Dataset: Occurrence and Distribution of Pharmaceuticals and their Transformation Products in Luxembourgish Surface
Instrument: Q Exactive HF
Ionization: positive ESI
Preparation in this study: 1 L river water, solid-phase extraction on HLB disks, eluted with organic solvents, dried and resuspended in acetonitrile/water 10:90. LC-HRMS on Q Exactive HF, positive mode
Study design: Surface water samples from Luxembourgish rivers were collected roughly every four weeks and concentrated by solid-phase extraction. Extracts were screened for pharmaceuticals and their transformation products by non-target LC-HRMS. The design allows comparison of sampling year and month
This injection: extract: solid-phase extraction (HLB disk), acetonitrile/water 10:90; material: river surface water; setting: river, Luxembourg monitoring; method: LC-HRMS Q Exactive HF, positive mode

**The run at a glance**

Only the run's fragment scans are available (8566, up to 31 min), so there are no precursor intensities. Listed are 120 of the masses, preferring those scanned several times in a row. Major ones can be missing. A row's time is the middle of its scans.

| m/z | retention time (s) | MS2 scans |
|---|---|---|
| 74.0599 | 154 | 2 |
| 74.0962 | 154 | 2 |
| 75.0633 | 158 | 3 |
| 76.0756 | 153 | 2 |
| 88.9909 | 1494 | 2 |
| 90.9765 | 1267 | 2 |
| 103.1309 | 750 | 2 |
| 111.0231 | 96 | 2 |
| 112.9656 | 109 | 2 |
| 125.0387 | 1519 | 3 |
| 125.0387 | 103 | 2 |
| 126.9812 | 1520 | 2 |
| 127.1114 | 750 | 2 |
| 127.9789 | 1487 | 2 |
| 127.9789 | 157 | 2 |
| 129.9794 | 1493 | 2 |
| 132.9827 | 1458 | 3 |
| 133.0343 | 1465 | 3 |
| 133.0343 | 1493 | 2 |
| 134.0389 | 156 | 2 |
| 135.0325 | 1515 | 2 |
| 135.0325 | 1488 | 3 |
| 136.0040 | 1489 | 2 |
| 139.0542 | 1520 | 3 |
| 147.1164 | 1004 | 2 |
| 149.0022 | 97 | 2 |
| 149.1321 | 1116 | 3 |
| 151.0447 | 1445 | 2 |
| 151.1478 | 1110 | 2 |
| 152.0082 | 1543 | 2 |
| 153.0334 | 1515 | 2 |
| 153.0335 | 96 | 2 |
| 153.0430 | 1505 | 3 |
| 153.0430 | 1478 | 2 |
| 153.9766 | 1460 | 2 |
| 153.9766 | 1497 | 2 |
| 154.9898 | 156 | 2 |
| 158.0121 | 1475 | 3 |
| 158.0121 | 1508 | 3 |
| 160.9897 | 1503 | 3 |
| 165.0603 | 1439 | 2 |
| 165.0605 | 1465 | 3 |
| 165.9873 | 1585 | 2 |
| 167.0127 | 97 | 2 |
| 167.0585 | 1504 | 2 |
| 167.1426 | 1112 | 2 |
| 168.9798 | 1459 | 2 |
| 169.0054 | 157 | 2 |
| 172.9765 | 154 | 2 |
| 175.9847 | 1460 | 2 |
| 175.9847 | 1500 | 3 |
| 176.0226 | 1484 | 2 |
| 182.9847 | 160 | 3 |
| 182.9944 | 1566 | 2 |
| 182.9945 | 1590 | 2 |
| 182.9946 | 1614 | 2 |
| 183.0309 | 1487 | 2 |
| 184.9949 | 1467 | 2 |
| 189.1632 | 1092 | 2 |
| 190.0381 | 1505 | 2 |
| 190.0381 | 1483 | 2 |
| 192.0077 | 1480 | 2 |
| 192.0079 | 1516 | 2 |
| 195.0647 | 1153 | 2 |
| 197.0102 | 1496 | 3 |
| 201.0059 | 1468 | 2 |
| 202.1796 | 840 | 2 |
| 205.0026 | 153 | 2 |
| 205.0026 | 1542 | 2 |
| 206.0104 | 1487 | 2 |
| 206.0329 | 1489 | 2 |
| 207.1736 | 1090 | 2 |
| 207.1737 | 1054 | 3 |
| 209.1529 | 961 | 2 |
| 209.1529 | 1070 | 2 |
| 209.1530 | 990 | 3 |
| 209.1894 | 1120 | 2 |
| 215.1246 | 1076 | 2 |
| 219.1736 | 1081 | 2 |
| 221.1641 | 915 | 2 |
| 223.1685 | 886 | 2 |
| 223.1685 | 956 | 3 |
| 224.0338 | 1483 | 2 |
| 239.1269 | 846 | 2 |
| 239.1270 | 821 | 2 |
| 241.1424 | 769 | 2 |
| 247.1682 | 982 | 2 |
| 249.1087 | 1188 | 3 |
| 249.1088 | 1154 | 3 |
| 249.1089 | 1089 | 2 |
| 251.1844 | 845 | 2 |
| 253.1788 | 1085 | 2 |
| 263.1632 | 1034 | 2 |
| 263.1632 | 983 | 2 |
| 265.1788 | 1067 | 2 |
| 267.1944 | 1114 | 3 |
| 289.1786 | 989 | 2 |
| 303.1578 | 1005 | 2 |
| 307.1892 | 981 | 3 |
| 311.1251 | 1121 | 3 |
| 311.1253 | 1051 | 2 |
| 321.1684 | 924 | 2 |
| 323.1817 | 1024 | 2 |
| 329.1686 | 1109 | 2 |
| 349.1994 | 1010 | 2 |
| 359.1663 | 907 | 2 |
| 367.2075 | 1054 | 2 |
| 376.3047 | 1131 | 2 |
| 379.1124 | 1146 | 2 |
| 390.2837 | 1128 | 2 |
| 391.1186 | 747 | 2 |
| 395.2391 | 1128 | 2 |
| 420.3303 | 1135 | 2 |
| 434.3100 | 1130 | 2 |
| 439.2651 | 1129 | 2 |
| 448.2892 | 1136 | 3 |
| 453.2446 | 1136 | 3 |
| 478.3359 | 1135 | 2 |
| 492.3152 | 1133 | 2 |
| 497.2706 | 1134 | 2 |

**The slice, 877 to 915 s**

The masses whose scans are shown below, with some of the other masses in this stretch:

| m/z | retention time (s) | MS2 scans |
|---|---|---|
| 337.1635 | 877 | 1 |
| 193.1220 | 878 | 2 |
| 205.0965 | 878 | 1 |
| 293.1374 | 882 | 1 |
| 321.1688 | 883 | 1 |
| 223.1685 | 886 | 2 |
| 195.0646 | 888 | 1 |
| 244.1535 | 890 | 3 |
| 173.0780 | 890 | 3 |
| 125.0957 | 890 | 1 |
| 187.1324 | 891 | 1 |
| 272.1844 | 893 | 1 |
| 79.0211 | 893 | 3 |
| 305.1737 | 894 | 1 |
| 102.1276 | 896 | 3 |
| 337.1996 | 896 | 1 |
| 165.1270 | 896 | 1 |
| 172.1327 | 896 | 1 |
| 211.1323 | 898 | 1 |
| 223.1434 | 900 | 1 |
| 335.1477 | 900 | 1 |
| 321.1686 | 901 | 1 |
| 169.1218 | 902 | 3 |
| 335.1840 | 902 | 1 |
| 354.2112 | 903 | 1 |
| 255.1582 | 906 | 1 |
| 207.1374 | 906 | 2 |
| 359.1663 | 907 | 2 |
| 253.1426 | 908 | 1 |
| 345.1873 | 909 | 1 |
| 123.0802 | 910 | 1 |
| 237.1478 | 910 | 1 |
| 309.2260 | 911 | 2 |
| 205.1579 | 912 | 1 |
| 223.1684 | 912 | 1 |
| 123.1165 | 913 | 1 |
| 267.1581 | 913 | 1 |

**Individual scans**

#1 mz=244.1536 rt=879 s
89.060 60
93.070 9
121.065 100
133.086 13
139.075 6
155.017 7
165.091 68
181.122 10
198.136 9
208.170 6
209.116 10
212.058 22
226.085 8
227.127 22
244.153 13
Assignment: Ion formula C12H22NO4+; adduct and structure open.
Peaks: 89.060: C4H9O2+; 93.070: C7H9+; 121.065: C8H9O+; 133.086: C6H13O3+; 139.075: C8H11O2+; 165.091: C10H13O2+; 181.122: C11H17O2+ (loss of CH5NO2); 227.127: C12H19O4+ (loss of NH3); 244.153: precursor

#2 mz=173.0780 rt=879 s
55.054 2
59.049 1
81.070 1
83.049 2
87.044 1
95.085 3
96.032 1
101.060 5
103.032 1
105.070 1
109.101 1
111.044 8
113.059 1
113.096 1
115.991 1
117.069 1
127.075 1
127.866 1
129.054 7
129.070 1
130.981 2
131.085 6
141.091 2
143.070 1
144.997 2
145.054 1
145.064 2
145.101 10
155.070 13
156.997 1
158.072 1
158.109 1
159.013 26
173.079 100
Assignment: Ion formula probably C6H14NaO4+. The call may need more than this one scan.

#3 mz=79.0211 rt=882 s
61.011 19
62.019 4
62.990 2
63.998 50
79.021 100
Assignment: C2H6OS, seen as [M+H]+; assigned to Dimethyl sulfoxide, C[S+](C)[O-].
Candidates for C2H6OS [M+H]+, with the chance of each: Dimethyl sulfoxide, C[S+](C)[O-] 0.90; not listed 0.10
Peaks: 61.011: C2H5S+ (loss of H2O); 79.021: precursor

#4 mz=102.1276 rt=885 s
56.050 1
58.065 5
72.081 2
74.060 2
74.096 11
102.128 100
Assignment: Likely Triethylamine, CCN(CC)CC (C6H15N, [M+H]+). Class: Organonitrogen compounds.
Candidates for C6H15N [M+H]+, with the chance of each: Triethylamine, CCN(CC)CC 0.77; not listed 0.23
Peaks: 58.065: C3H8N+ (loss of C3H8); 72.081: C4H10N+ (loss of C2H6); 74.096: C4H12N+ (loss of C2H4); 102.128: precursor

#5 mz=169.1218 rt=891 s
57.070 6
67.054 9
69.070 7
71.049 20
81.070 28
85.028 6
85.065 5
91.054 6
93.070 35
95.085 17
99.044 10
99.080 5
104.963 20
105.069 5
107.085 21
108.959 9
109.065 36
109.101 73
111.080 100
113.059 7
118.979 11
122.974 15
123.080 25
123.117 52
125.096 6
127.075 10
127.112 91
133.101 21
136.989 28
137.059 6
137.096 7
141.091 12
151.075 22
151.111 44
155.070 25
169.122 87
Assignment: Ion formula C10H17O2+; adduct and structure open.
Peaks: 57.070: C4H9+; 67.054: C5H7+; 69.070: C5H9+; 71.049: C4H7O+ (loss of C6H10O); 81.070: C6H9+ (loss of C4H8O2); 85.028: C4H5O2+ (loss of C6H12); 85.065: C5H9O+ (loss of C5H8O); 91.054: C7H7+; 93.070: C7H9+ (loss of C3H8O2); 95.085: C7H11+ (loss of C3H6O2); 99.044: C5H7O2+ (loss of C5H10); 99.080: C6H11O+ (loss of C4H6O); 105.069: C8H9+; 107.085: C8H11+ (loss of C2H6O2); 109.065: C7H9O+ (loss of C3H8O); 109.101: C8H13+ (loss of C2H4O2); 111.080: C7H11O+ (loss of C3H6O); 113.059: C6H9O2+ (loss of C4H8); 123.080: C8H11O+ (loss of C2H6O); 123.117: C9H15+ (loss of CH2O2); 125.096: C8H13O+ (loss of C2H4O); 127.075: C7H11O2+ (loss of C3H6); 127.112: C8H15O+ (loss of C2H2O); 133.101: C10H13+ (loss of 2 H2O); 137.096: C9H13O+ (loss of CH4O); 141.091: C8H13O2+ (loss of C2H4); 151.111: C10H15O+ (loss of H2O); 169.122: precursor

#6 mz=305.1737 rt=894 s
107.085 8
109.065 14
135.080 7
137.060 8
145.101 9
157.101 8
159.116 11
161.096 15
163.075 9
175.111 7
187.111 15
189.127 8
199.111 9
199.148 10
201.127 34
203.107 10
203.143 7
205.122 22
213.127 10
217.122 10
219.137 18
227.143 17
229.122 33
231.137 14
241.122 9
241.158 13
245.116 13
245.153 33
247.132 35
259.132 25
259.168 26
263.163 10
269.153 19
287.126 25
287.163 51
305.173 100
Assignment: Ion formula C18H25O4+; adduct and structure open.
Peaks: 107.085: C8H11+; 109.065: C7H9O+; 135.080: C9H11O+; 137.060: C8H9O2+; 145.101: C11H13+; 157.101: C12H13+; 159.116: C12H15+; 161.096: C11H13O+; 163.075: C10H11O2+; 175.111: C12H15O+; 187.111: C13H15O+; 189.127: C13H17O+; 199.111: C14H15O+; 199.148: C15H19+; 201.127: C14H17O+; 203.107: C13H15O2+; 203.143: C14H19O+; 205.122: C13H17O2+; 213.127: C15H17O+ (loss of C3H8O3); 217.122: C14H17O2+ (loss of C4H8O2); 219.137: C14H19O2+ (loss of C4H6O2); 227.143: C16H19O+ (loss of C2H6O3); 229.122: C15H17O2+ (loss of C3H8O2); 231.137: C15H19O2+ (loss of C3H6O2); 241.122: C16H17O2+; 241.158: C17H21O+ (loss of CH2O2 + H2O); 245.116: C15H17O3+ (loss of C3H8O); 245.153: C16H21O2+ (loss of C2H4O2); 247.132: C15H19O3+ (loss of C3H6O); 259.132: C16H19O3+ (loss of C2H6O); 259.168: C17H23O2+ (loss of CH2O2); 263.163: C16H23O3+ (loss of C2H2O); 269.153: C18H21O2+ (loss of 2 H2O); 287.163: C18H23O3+ (loss of H2O); 305.173: precursor

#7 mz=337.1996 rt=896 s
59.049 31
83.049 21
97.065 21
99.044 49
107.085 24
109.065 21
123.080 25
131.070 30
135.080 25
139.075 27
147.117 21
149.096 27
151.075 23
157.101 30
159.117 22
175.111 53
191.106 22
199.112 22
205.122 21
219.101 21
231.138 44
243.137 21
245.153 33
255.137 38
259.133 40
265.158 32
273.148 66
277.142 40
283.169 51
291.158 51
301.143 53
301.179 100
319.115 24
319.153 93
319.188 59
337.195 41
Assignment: Ion formula probably C19H29O5+.
Peaks: 59.049: C3H7O+; 83.049: C5H7O+; 97.065: C6H9O+; 99.044: C5H7O2+; 107.085: C8H11+; 109.065: C7H9O+; 123.080: C8H11O+; 131.070: C6H11O3+; 135.080: C9H11O+; 139.075: C8H11O2+; 147.117: C11H15+; 149.096: C10H13O+; 151.075: C9H11O2+; 157.101: C12H13+; 159.117: C12H15+; 175.111: C12H15O+; 191.106: C12H15O2+; 205.122: C13H17O2+; 219.101: C13H15O3+; 231.138: C15H19O2+; 243.137: C16H19O2+; 245.153: C16H21O2+ (loss of C3H8O3); 255.137: C17H19O2+; 259.133: C16H19O3+; 265.158: C19H21O+; 273.148: C17H21O3+; 283.169: C19H23O2+ (loss of 3 H2O); 291.158: C17H23O4+ (loss of C2H6O); 301.179: C19H25O3+ (loss of 2 H2O)

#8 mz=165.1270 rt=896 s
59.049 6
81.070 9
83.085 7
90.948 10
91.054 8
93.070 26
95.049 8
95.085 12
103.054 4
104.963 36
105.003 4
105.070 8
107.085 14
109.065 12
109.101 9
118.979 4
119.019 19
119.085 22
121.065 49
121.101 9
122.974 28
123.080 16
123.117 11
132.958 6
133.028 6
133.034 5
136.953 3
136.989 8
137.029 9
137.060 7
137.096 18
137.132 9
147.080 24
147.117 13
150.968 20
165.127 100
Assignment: Ion formula C11H17O+; adduct and structure open.
Peaks: 59.049: C3H7O+; 81.070: C6H9+ (loss of C5H8O); 83.085: C6H11+ (loss of C5H6O); 91.054: C7H7+ (loss of C4H10O); 93.070: C7H9+ (loss of C4H8O); 95.049: C6H7O+ (loss of C5H10); 95.085: C7H11+ (loss of C4H6O); 103.054: C8H7+; 105.070: C8H9+ (loss of C3H8O); 107.085: C8H11+ (loss of C3H6O); 109.065: C7H9O+ (loss of C4H8); 109.101: C8H13+ (loss of C3H4O); 119.085: C9H11+ (loss of C2H6O); 121.065: C8H9O+ (loss of C3H8); 121.101: C9H13+ (loss of C2H4O); 123.080: C8H11O+ (loss of C3H6); 123.117: C9H15+ (loss of C2H2O); 137.096: C9H13O+ (loss of C2H4); 137.132: C10H17+ (loss of CO); 147.117: C11H15+ (loss of H2O); 165.127: precursor

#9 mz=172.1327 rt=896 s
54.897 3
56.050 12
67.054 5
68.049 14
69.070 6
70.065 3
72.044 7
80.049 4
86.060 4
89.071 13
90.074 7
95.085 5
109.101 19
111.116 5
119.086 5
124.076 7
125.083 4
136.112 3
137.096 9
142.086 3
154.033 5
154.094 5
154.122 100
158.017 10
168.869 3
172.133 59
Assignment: Likely formula C9H17NO2 ([M+H]+, ion C9H18NO2+).
Peaks: 56.050: C3H6N+; 67.054: C5H7+; 68.049: C4H6N+; 69.070: C5H9+; 72.044: C3H6NO+; 95.085: C7H11+ (loss of C2H7NO2); 109.101: C8H13+ (loss of CH5NO2); 111.116: C8H15+ (loss of CH3NO2); 119.086: C9H11+ (loss of 2 H2O + NH3); 124.076: C7H10NO+; 137.096: C9H13O+ (loss of H2O + NH3); 154.122: C9H16NO+ (loss of H2O); 172.133: precursor

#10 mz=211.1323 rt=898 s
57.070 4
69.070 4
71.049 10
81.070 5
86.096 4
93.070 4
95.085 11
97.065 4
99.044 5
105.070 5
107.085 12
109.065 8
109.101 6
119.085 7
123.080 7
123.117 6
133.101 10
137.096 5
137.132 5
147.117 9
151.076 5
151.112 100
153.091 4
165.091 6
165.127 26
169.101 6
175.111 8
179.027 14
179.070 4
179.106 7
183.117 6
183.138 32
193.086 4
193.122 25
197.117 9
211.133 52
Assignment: Likely formula C12H18O3 ([M+H]+, ion C12H19O3+).
Candidates for C12H18O3 [M+H]+, with the chance of each: Jasmonic acid, CCC=CCC1C(=O)CCC1CC(=O)O 0.21; CCCc1oc(CCC(=O)O)c(C)c1C (in silico) 0.09; not listed 0.70
Peaks: 57.070: C4H9+; 71.049: C4H7O+; 81.070: C6H9+; 95.085: C7H11+; 97.065: C6H9O+; 99.044: C5H7O2+; 105.070: C8H9+; 107.085: C8H11+; 109.065: C7H9O+; 109.101: C8H13+; 119.085: C9H11+ (loss of C3H8O3); 123.080: C8H11O+ (loss of C4H8O2); 123.117: C9H15+ (loss of C3H4O3); 133.101: C10H13+ (loss of C2H6O3); 137.096: C9H13O+ (loss of C3H6O2); 137.132: C10H17+ (loss of C2H2O3); 147.117: C11H15+ (loss of CH2O2 + H2O); 151.076: C9H11O2+ (loss of C3H8O); 151.112: C10H15O+ (loss of C2H4O2); 165.091: C10H13O2+ (loss of C2H6O); 165.127: C11H17O+ (loss of CH2O2); 175.111: C12H15O+ (loss of 2 H2O); 179.106: C11H15O2+ (loss of CH4O); 183.138: C11H19O2+ (loss of CO); 193.122: C12H17O2+ (loss of H2O); 197.117: C11H17O3+ (loss of CH2); 211.133: precursor

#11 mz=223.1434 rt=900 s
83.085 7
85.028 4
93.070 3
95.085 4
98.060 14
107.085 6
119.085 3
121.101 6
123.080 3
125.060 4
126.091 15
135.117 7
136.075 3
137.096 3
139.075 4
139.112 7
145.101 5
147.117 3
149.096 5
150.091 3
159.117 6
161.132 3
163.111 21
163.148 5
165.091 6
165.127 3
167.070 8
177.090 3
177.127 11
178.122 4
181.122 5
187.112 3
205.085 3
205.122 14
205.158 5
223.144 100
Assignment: Ion formula C12H19N2O2+; adduct and structure open. A better scan would help confirm this.
Peaks: 83.085: C6H11+; 85.028: C4H5O2+; 93.070: C7H9+; 95.085: C7H11+; 98.060: C5H8NO+; 107.085: C8H11+; 119.085: C9H11+; 121.101: C9H13+; 123.080: C8H11O+; 125.060: C7H9O2+ (loss of C5H10N2); 126.091: C7H12NO+ (loss of C5H7NO); 135.117: C10H15+ (loss of C2H4N2O2); 136.075: C8H10NO+ (loss of C4H9NO); 137.096: C9H13O+ (loss of C3H6N2O); 139.075: C8H11O2+ (loss of C4H8N2); 139.112: C9H15O+ (loss of C3H4N2O); 145.101: C11H13+ (loss of CH6N2O2); 147.117: C11H15+ (loss of CH4N2O2); 149.096: C10H13O+ (loss of C2H6N2O); 150.091: C9H12NO+ (loss of C3H7NO); 163.111: C11H15O+ (loss of CH4N2O); 165.091: C10H13O2+ (loss of C2H6N2); 165.127: C11H17O+ (loss of CH2N2O); 177.090: C11H13O2+ (loss of CH6N2); 178.122: C11H16NO+ (loss of CH3NO); 181.122: C11H17O2+ (loss of CH2N2); 223.144: precursor

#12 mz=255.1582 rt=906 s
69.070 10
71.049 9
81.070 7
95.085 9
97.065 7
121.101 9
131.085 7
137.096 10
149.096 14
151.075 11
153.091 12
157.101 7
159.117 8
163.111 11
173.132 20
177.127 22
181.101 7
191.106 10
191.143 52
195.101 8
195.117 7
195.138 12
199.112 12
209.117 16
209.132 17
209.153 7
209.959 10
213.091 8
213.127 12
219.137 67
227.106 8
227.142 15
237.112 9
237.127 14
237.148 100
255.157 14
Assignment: Ion formula C14H23O4+; adduct and structure open.
Peaks: 69.070: C5H9+; 71.049: C4H7O+; 81.070: C6H9+; 95.085: C7H11+; 97.065: C6H9O+; 121.101: C9H13+; 131.085: C10H11+; 137.096: C9H13O+; 149.096: C10H13O+; 151.075: C9H11O2+; 153.091: C9H13O2+; 157.101: C12H13+; 159.117: C12H15+; 163.111: C11H15O+ (loss of C3H8O3); 173.132: C13H17+; 177.127: C12H17O+ (loss of C2H6O3); 191.106: C12H15O2+; 191.143: C13H19O+ (loss of CH2O2 + H2O); 195.101: C11H15O3+ (loss of C3H8O); 195.138: C12H19O2+ (loss of C2H4O2); 209.117: C12H17O3+ (loss of C2H6O); 209.153: C13H21O2+ (loss of CH2O2); 219.137: C14H19O2+ (loss of 2 H2O); 237.148: C14H21O3+ (loss of H2O); 255.157: precursor

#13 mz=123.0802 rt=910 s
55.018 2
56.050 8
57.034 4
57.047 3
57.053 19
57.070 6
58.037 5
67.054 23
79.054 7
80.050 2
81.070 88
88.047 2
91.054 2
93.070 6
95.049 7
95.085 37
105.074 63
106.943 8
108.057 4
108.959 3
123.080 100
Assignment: Likely formula C8H10O ([M+H]+, ion C8H11O+).
Candidates for C8H10O [M+H]+, with the chance of each: 3,4-Xylenol, Cc1ccc(O)cc1C 0.06; 2-Methylbenzyl alcohol, Cc1ccccc1CO 0.04; 2,4-dimethylphenol, Cc1ccc(O)c(C)c1 0.04; 4-Ethylphenol, CCc1ccc(O)cc1 0.04; 2,6-Xylenol, Cc1cccc(C)c1O 0.04; not listed 0.78
Peaks: 57.034: C3H5O+ (loss of C5H6); 57.070: C4H9+ (loss of C4H2O); 67.054: C5H7+ (loss of C3H4O); 79.054: C6H7+ (loss of C2H4O); 81.070: C6H9+ (loss of C2H2O); 93.070: C7H9+ (loss of CH2O); 95.049: C6H7O+ (loss of C2H4); 95.085: C7H11+ (loss of CO); 123.080: precursor

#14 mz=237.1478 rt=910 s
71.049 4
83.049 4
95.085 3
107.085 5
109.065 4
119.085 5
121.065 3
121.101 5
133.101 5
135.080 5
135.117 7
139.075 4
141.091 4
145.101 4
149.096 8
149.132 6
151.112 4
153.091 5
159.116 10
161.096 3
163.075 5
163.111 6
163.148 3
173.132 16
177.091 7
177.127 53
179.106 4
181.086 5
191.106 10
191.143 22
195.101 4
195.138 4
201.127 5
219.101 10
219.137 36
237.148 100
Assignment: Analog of Terrecyclic Acid (C=C1C(=O)CC2C3CCC(C(=O)O)C12CC3(C)C); mass difference -12.0000, -C. So [M+H]+ of C14H20O3. The scaffold is a hypothesis.
Peaks: 95.085: C7H11+; 107.085: C8H11+; 109.065: C7H9O+; 119.085: C9H11+; 121.065: C8H9O+; 121.101: C9H13+; 133.101: C10H13+; 135.080: C9H11O+; 135.117: C10H15+; 139.075: C8H11O2+ (loss of C6H10O); 141.091: C8H13O2+ (loss of C6H8O); 145.101: C11H13+ (loss of C3H8O3); 149.096: C10H13O+ (loss of C4H8O2); 149.132: C11H17+ (loss of C3H4O3); 153.091: C9H13O2+ (loss of C5H8O); 159.116: C12H15+ (loss of C2H6O3); 161.096: C11H13O+ (loss of C3H8O2); 163.075: C10H11O2+ (loss of C4H10O); 163.111: C11H15O+ (loss of C3H6O2); 163.148: C12H19+ (loss of C2H2O3); 173.132: C13H17+ (loss of CH2O2 + H2O); 177.091: C11H13O2+ (loss of C3H8O); 177.127: C12H17O+ (loss of C2H4O2); 181.086: C10H13O3+ (loss of C4H8); 191.143: C13H19O+ (loss of CH2O2); 195.138: C12H19O2+ (loss of C2H2O); 201.127: C14H17O+ (loss of 2 H2O); 219.137: C14H19O2+ (loss of H2O); 237.148: precursor

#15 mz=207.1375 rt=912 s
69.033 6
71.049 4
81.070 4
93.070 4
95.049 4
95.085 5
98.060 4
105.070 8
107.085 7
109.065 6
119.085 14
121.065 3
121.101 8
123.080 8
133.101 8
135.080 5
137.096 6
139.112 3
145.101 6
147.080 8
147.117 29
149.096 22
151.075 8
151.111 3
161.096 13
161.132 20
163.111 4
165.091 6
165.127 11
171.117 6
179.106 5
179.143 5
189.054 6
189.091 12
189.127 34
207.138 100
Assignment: Ion formula C13H19O2+; adduct and structure open.
Peaks: 69.033: C4H5O+; 71.049: C4H7O+; 81.070: C6H9+; 93.070: C7H9+; 95.049: C6H7O+; 95.085: C7H11+; 105.070: C8H9+; 107.085: C8H11+; 109.065: C7H9O+ (loss of C6H10O); 119.085: C9H11+ (loss of C4H8O2); 121.065: C8H9O+ (loss of C5H10O); 121.101: C9H13+ (loss of C4H6O2); 123.080: C8H11O+ (loss of C5H8O); 133.101: C10H13+ (loss of C3H6O2); 135.080: C9H11O+ (loss of C4H8O); 137.096: C9H13O+ (loss of C4H6O); 139.112: C9H15O+ (loss of C4H4O); 145.101: C11H13+ (loss of C2H6O2); 147.080: C10H11O+ (loss of C3H8O); 147.117: C11H15+ (loss of C2H4O2); 149.096: C10H13O+ (loss of C3H6O); 151.075: C9H11O2+ (loss of C4H8); 151.111: C10H15O+ (loss of C3H4O); 161.096: C11H13O+ (loss of C2H6O); 161.132: C12H17+ (loss of CH2O2); 163.111: C11H15O+ (loss of C2H4O); 165.091: C10H13O2+ (loss of C3H6); 165.127: C11H17O+ (loss of C2H2O); 171.117: C13H15+ (loss of 2 H2O); 179.106: C11H15O2+ (loss of C2H4); 179.143: C12H19O+ (loss of CO); 189.127: C13H17O+ (loss of H2O); 207.138: precursor

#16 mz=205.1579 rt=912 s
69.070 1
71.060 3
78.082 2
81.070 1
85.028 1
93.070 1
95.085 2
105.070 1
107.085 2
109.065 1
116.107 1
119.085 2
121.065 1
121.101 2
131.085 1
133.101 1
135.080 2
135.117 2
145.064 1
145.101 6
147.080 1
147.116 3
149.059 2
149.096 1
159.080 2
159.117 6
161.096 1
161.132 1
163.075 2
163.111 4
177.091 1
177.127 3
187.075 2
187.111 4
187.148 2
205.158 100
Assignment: Ion formula C14H21O+; adduct and structure open.
Peaks: 69.070: C5H9+; 81.070: C6H9+; 93.070: C7H9+; 95.085: C7H11+; 105.070: C8H9+; 107.085: C8H11+ (loss of C6H10O); 109.065: C7H9O+ (loss of C7H12); 119.085: C9H11+ (loss of C5H10O); 121.065: C8H9O+ (loss of C6H12); 121.101: C9H13+ (loss of C5H8O); 131.085: C10H11+ (loss of C4H10O); 133.101: C10H13+ (loss of C4H8O); 135.080: C9H11O+ (loss of C5H10); 135.117: C10H15+ (loss of C4H6O); 145.101: C11H13+ (loss of C3H8O); 147.080: C10H11O+ (loss of C4H10); 147.116: C11H15+ (loss of C3H6O); 149.096: C10H13O+ (loss of C4H8); 159.117: C12H15+ (loss of C2H6O); 161.096: C11H13O+ (loss of C3H8); 161.132: C12H17+ (loss of C2H4O); 163.111: C11H15O+ (loss of C3H6); 177.127: C12H17O+ (loss of C2H4); 187.148: C14H19+ (loss of H2O); 205.158: precursor

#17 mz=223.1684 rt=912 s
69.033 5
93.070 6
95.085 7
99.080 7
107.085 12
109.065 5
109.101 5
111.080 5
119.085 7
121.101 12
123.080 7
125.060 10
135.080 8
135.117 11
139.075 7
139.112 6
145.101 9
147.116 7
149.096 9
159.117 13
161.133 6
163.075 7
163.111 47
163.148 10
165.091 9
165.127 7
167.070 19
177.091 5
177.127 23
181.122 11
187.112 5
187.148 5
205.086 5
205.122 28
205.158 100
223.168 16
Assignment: Likely formula C14H22O2 ([M+H]+, ion C14H23O2+).
Peaks: 69.033: C4H5O+; 93.070: C7H9+; 95.085: C7H11+; 99.080: C6H11O+; 107.085: C8H11+; 109.065: C7H9O+; 109.101: C8H13+; 111.080: C7H11O+; 119.085: C9H11+; 121.101: C9H13+; 123.080: C8H11O+; 125.060: C7H9O2+ (loss of C7H14); 135.080: C9H11O+ (loss of C5H12O); 135.117: C10H15+ (loss of C4H8O2); 139.075: C8H11O2+ (loss of C6H12); 139.112: C9H15O+ (loss of C5H8O); 145.101: C11H13+; 147.116: C11H15+ (loss of C3H8O2); 149.096: C10H13O+ (loss of C4H10O); 159.117: C12H15+; 161.133: C12H17+ (loss of C2H6O2); 163.111: C11H15O+ (loss of C3H8O); 163.148: C12H19+ (loss of C2H4O2); 165.091: C10H13O2+ (loss of C4H10); 165.127: C11H17O+ (loss of C3H6O); 177.127: C12H17O+ (loss of C2H6O); 181.122: C11H17O2+ (loss of C3H6); 187.148: C14H19+ (loss of 2 H2O); 205.158: C14H21O+ (loss of H2O); 223.168: precursor

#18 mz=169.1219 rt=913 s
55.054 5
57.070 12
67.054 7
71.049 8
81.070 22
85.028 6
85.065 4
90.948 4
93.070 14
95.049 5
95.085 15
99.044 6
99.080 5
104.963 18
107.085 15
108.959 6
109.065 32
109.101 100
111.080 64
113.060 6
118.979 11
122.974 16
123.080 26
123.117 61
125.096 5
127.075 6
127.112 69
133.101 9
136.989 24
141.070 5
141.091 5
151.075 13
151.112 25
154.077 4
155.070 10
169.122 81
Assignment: Likely formula C10H16O2 ([M+H]+, ion C10H17O2+).
Candidates for C10H16O2 [M+H]+, with the chance of each: Jasmine lactone, CCC=CCC1CCCC(=O)O1 0.04; 4,5-dimethyloct-4-ene-2,7-dione, CC(=O)CC(C)=C(C)CC(C)=O 0.04; dec-7-ene-2,4-dione, CCC=CCCC(=O)CC(C)=O 0.03; not listed 0.89
Peaks: 55.054: C4H7+; 57.070: C4H9+; 67.054: C5H7+; 71.049: C4H7O+ (loss of C6H10O); 81.070: C6H9+ (loss of C4H8O2); 85.028: C4H5O2+ (loss of C6H12); 85.065: C5H9O+ (loss of C5H8O); 93.070: C7H9+ (loss of C3H8O2); 95.049: C6H7O+ (loss of C4H10O); 95.085: C7H11+ (loss of C3H6O2); 99.044: C5H7O2+ (loss of C5H10); 99.080: C6H11O+ (loss of C4H6O); 107.085: C8H11+ (loss of C2H6O2); 109.065: C7H9O+ (loss of C3H8O); 109.101: C8H13+ (loss of C2H4O2); 111.080: C7H11O+ (loss of C3H6O); 113.060: C6H9O2+ (loss of C4H8); 123.080: C8H11O+ (loss of C2H6O); 123.117: C9H15+ (loss of CH2O2); 125.096: C8H13O+ (loss of C2H4O); 127.075: C7H11O2+ (loss of C3H6); 127.112: C8H15O+ (loss of C2H2O); 133.101: C10H13+ (loss of 2 H2O); 141.091: C8H13O2+ (loss of C2H4); 151.112: C10H15O+ (loss of H2O); 169.122: precursor

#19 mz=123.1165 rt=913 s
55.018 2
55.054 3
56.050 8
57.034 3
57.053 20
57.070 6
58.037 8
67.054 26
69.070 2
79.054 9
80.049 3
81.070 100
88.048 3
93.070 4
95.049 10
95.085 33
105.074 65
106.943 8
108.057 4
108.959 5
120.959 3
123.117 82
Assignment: Ion formula C9H15+; adduct and structure open.
Peaks: 57.070: C4H9+ (loss of C5H6); 67.054: C5H7+ (loss of C4H8); 79.054: C6H7+ (loss of C3H8); 81.070: C6H9+ (loss of C3H6); 95.085: C7H11+ (loss of C2H4); 123.117: precursor

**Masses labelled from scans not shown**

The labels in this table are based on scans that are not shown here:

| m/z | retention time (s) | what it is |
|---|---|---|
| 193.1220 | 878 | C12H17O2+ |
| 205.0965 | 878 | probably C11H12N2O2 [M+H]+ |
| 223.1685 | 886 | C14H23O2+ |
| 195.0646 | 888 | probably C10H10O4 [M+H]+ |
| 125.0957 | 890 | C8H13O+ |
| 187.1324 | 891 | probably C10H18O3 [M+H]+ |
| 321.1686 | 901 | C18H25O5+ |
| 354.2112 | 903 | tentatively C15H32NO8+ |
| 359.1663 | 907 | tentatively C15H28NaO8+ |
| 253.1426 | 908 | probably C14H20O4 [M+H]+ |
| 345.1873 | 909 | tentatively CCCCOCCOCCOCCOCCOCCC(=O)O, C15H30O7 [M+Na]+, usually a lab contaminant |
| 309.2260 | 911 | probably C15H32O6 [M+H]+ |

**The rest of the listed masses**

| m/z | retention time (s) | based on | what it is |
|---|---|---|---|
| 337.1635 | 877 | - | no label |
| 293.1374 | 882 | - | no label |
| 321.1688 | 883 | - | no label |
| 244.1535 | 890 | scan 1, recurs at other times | C12H22NO4+ (perhaps background, or a peak's tail) |
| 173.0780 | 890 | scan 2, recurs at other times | tentatively C6H14NaO4+ (perhaps background, or a peak's tail) |
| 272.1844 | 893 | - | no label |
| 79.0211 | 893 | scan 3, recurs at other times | Dimethyl sulfoxide, C2H6OS [M+H]+, usually a lab contaminant (perhaps background, or a peak's tail) |
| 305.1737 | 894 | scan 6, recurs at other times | C18H25O4+ (perhaps background, or a peak's tail) |
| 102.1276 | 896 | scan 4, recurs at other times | likely Triethylamine, C6H15N [M+H]+, usually a lab contaminant (perhaps background, or a peak's tail) |
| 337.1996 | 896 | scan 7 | tentatively C19H29O5+ |
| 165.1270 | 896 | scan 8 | C11H17O+ |
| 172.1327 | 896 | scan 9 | probably C9H17NO2 [M+H]+ |
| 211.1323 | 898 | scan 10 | probably C12H18O3 [M+H]+ |
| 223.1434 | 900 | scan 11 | probably C12H19N2O2+ |
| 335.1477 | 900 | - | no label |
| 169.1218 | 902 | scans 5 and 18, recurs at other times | probably C10H16O2 [M+H]+ (perhaps background, or a peak's tail) |
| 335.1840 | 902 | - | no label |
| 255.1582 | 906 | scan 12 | C14H23O4+ |
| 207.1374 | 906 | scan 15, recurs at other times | C13H19O2+ (perhaps background, or a peak's tail) |
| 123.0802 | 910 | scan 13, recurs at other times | probably C8H10O [M+H]+ (perhaps background, or a peak's tail) |
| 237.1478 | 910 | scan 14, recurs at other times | probably C14H20O3 [M+H]+ (perhaps background, or a peak's tail) |
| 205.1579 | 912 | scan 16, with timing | probably [M+H-H2O]+ of the molecule that gives 223.1684 (C14H22O2) |
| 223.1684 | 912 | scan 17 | probably C14H22O2 [M+H]+ |
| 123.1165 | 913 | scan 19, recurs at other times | C9H15+ (perhaps background, or a peak's tail) |
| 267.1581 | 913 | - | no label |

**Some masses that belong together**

- At 912 s, 2 masses probably come from one molecule, C14H22O2: 223.1684 [M+H]+ and 205.1579 [M+H-H2O]+.